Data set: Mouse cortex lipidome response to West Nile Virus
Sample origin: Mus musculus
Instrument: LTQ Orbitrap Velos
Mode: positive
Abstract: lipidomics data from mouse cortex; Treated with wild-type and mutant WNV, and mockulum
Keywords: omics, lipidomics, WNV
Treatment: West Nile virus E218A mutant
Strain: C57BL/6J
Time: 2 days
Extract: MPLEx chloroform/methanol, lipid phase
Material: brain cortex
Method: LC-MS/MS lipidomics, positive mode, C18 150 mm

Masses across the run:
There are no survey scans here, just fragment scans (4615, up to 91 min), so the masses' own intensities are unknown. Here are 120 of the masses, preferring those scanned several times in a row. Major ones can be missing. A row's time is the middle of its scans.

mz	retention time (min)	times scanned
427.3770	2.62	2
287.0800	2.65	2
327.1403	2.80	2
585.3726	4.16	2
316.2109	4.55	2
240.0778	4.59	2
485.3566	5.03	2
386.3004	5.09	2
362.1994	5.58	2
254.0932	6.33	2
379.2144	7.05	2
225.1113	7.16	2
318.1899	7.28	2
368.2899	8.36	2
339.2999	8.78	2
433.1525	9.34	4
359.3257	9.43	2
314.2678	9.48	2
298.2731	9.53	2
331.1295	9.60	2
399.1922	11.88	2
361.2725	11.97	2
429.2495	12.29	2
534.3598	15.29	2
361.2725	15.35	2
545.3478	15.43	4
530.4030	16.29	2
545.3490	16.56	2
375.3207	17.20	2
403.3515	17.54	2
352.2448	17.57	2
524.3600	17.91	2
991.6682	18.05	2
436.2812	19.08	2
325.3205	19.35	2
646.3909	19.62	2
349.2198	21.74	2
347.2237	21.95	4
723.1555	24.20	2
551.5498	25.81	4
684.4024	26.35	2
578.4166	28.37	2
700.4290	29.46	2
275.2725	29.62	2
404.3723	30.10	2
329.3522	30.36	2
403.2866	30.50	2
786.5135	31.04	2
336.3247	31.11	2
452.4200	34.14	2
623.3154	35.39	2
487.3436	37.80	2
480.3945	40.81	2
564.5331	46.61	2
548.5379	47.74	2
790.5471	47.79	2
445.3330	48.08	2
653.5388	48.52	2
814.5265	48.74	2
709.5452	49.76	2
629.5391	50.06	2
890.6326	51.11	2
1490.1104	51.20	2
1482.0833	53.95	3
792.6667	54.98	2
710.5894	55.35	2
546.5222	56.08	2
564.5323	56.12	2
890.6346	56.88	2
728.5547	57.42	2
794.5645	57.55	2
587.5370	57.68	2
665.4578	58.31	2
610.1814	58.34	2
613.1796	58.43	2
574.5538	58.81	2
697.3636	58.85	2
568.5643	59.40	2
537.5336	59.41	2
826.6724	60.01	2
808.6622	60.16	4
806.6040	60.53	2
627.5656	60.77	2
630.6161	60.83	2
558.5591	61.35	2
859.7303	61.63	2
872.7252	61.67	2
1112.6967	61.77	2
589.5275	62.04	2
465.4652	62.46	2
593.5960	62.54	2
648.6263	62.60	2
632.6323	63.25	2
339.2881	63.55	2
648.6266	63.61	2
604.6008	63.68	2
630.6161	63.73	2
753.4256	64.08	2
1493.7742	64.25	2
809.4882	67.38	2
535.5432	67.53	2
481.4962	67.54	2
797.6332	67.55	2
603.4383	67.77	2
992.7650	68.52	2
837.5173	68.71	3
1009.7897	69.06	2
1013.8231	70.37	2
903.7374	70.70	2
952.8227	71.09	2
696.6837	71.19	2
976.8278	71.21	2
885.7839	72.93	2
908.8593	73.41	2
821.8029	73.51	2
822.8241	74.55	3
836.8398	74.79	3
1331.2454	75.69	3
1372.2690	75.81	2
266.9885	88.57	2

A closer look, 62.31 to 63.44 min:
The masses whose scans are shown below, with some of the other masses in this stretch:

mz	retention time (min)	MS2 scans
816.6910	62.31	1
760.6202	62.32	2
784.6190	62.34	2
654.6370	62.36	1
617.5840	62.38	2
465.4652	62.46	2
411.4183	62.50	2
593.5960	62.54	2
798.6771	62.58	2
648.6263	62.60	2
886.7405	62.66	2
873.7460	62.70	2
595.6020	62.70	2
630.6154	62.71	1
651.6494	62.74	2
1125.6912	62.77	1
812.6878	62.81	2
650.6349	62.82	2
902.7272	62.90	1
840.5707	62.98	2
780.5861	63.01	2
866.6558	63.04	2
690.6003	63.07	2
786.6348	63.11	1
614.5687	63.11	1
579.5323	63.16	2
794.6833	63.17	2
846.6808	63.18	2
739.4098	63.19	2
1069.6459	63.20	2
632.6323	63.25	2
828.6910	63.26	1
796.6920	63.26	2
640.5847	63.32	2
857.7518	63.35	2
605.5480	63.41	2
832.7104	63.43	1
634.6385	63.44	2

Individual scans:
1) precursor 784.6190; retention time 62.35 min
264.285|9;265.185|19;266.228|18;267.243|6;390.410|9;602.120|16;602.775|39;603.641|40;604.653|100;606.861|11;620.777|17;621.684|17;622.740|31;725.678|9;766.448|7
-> A weak lead: PE 40:1, C45H88NO8P, [M+H-H2O]+. Some main peaks are unassigned, so the spectrum may be mixed.

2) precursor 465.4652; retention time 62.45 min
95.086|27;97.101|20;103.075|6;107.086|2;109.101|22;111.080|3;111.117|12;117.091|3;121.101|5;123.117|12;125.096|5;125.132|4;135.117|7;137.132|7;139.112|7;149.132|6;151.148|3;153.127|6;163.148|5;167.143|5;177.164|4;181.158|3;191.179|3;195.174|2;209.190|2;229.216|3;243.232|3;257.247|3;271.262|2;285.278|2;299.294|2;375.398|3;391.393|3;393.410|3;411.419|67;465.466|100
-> Formula candidates: C31H61O2+, score 0.88. Assuming C31H61O2+: fragment formulas: 411.419 C27H55O2+, 391.393 C27H51O+, 243.232 C15H31O2+, 229.216 C14H29O2+, 191.179 C14H23+, 181.158 C12H21O+, 177.164 C13H21+, 167.143 C11H19O+, 163.148 C12H19+, 153.127 C10H17O+, 151.148 C11H19+, 149.132 C11H17+, 139.112 C9H15O+, 137.132 C10H17+, 135.117 C10H15+, 125.132 C9H17+, 125.096 C8H13O+, 123.117 C9H15+, 121.101 C9H13+, 117.091 C6H13O2+, 111.117 C8H15+, 111.080 C7H11O+, 109.101 C8H13+, 103.075 C5H11O2+, 97.101 C7H13+, 95.086 C7H11+.

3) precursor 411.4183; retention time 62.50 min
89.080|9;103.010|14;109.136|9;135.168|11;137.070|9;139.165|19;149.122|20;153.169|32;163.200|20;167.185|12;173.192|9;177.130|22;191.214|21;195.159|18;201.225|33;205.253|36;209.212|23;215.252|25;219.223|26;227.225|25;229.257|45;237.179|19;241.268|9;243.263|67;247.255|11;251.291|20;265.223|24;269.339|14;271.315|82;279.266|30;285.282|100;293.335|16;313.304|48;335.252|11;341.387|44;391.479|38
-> Ion formula probably C27H55O2+. This scan alone may not settle the call. Some main peaks are unassigned, so the spectrum may be mixed.

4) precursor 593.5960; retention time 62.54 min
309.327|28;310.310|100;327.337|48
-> Likely CCCCCCCCCCCCCCCCCC(=O)NCCNC(=O)CCCCCCCCCCCCCCCCC or a close isomer (C38H76N2O2, [M+H]+). Likely class: Fatty Acyls.
Peak formulas, by exact mass:
- 309.327 C20H41N2+
- 310.310 C20H40NO+
- 327.337 C20H43N2O+

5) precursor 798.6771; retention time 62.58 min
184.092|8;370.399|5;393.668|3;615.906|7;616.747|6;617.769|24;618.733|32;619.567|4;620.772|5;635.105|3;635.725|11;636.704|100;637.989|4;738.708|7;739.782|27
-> Ion formula C47H92NO8+; adduct and structure open. This scan alone may not settle the call.

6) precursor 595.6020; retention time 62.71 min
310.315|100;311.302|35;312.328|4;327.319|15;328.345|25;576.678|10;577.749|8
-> Ion formula probably C38H77N2O2+. What was isolated is the M+2 isotope of that ion.

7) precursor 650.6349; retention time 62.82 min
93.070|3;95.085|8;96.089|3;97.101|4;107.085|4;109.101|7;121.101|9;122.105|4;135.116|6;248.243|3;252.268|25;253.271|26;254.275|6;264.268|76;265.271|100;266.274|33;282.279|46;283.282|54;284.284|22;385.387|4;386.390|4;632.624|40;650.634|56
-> Ion formula probably C42H82NO3+. What was isolated is the M+2 isotope of that ion.

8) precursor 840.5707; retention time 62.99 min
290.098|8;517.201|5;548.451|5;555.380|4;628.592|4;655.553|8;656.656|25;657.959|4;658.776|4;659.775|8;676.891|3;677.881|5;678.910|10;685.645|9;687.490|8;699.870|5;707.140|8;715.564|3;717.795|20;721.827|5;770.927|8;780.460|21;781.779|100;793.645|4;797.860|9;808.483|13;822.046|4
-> Ion formula probably C46H83NO10P+.

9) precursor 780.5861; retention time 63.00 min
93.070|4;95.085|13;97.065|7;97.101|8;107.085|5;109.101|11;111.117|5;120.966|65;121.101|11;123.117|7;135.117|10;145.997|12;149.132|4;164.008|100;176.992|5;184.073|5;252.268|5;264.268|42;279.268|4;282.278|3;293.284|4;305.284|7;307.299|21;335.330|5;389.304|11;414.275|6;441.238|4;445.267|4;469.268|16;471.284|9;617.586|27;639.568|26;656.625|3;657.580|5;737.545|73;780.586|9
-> Neutral losses: C2H8NO4P to 639.568. Fragments with one fitting formula: 135.117 C10H15+, 123.117 C9H15+, 121.101 C9H13+, 109.101 C8H13+, 97.101 C7H13+, 97.065 C6H9O+, 95.085 C7H11+.

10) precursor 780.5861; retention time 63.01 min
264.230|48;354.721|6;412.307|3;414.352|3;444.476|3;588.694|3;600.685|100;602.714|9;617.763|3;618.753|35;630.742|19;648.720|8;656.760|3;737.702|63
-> Ion formula probably C45H83NO7P+. Some main peaks are unassigned, so the spectrum may be mixed.

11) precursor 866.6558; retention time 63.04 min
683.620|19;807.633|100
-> Ion formula probably C48H94NNaO8P+. This scan alone may not settle the call.

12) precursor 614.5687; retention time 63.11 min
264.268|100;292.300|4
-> Ion formula C37H76NO5+; adduct and structure open. Likely class: Glycerolipids.
Peak formulas, by exact mass:
- 264.268 C18H34N+
- 292.300 C20H38N+

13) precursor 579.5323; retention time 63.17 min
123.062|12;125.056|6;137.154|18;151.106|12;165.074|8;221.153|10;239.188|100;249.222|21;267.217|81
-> Ion formula C37H71O4+; adduct and structure open. This scan alone may not settle the call.

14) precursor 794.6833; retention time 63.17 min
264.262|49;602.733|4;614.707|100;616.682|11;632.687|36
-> Ion formula C48H92NO7+; adduct and structure open. This scan alone may not settle the call. Some main peaks are unassigned, so the spectrum may be mixed.

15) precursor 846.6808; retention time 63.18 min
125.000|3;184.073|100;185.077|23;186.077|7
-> A weak lead: PC 40:1, C48H94NO8P, [M+H]+. What was isolated is the M+2 isotope of that ion.

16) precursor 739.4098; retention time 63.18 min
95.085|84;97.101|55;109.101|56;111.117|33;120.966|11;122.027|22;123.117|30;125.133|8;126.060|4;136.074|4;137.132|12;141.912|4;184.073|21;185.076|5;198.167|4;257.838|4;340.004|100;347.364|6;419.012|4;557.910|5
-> Fragments with one fitting formula: 137.132 C10H17+, 125.133 C9H17+, 123.117 C9H15+, 111.117 C8H15+, 109.101 C8H13+, 97.101 C7H13+, 95.085 C7H11+.

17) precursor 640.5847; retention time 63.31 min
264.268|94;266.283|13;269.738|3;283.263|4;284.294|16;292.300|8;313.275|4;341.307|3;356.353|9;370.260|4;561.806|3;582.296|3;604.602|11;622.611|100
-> Ion formula probably C39H78NO5+. Likely class: Sphingolipids.
Peak formulas, by exact mass:
- 264.268 C18H34N+
- 266.283 C18H36N+
- 283.263 C18H35O2+
- 284.294 C18H38NO+
- 292.300 C20H38N+
- 356.353 C22H46NO2+

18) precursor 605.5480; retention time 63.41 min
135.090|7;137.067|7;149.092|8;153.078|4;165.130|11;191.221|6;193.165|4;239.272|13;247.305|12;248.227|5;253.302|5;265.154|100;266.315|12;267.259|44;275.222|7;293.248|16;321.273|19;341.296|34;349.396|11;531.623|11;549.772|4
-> Ion formula C39H73O4+; adduct and structure open. This scan alone may not settle the call.

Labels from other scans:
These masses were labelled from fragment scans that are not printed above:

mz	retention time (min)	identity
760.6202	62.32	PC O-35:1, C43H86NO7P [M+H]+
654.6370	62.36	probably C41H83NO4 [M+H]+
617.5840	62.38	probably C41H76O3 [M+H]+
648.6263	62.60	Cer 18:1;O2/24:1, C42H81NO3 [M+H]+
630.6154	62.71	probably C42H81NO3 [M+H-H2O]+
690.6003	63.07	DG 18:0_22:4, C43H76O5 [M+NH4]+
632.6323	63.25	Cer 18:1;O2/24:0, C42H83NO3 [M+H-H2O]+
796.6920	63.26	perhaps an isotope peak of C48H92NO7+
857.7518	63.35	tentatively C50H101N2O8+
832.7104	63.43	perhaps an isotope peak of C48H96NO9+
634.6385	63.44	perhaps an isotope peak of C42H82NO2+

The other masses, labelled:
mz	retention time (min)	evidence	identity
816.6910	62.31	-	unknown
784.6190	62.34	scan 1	tentatively PE 40:1, C45H88NO8P [M+H-H2O]+ (the spectrum may be mixed)
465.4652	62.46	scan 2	unknown
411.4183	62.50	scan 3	tentatively C27H55O2+ (the spectrum may be mixed)
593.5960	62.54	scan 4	likely CCCCCCCCCCCCCCCCCC(=O)NCCNC(=O)CCCCCCCCCCCCCCCCC or an isomer, C38H76N2O2 [M+H]+, usually a lab contaminant
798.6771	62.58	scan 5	probably C47H92NO8+
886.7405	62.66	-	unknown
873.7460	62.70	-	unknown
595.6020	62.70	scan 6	perhaps an isotope peak of C38H77N2O2+
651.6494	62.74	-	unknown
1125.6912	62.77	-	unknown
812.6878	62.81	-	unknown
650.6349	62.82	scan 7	perhaps an isotope peak of C42H82NO3+
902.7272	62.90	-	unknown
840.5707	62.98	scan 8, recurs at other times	tentatively C46H83NO10P+ (perhaps background, or a peak's tail)
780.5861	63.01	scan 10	tentatively C45H83NO7P+ (the spectrum may be mixed)
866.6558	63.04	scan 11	tentatively C48H94NNaO8P+
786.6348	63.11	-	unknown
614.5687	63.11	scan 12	C37H76NO5+
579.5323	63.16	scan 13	probably C37H71O4+
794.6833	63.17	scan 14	probably C48H92NO7+ (the spectrum may be mixed)
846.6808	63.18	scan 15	perhaps an isotope peak of C48H95NO8P+
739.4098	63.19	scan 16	unknown
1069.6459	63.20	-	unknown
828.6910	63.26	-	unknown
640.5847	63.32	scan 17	tentatively C39H78NO5+
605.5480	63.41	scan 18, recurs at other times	probably C39H73O4+ (perhaps background, or a peak's tail)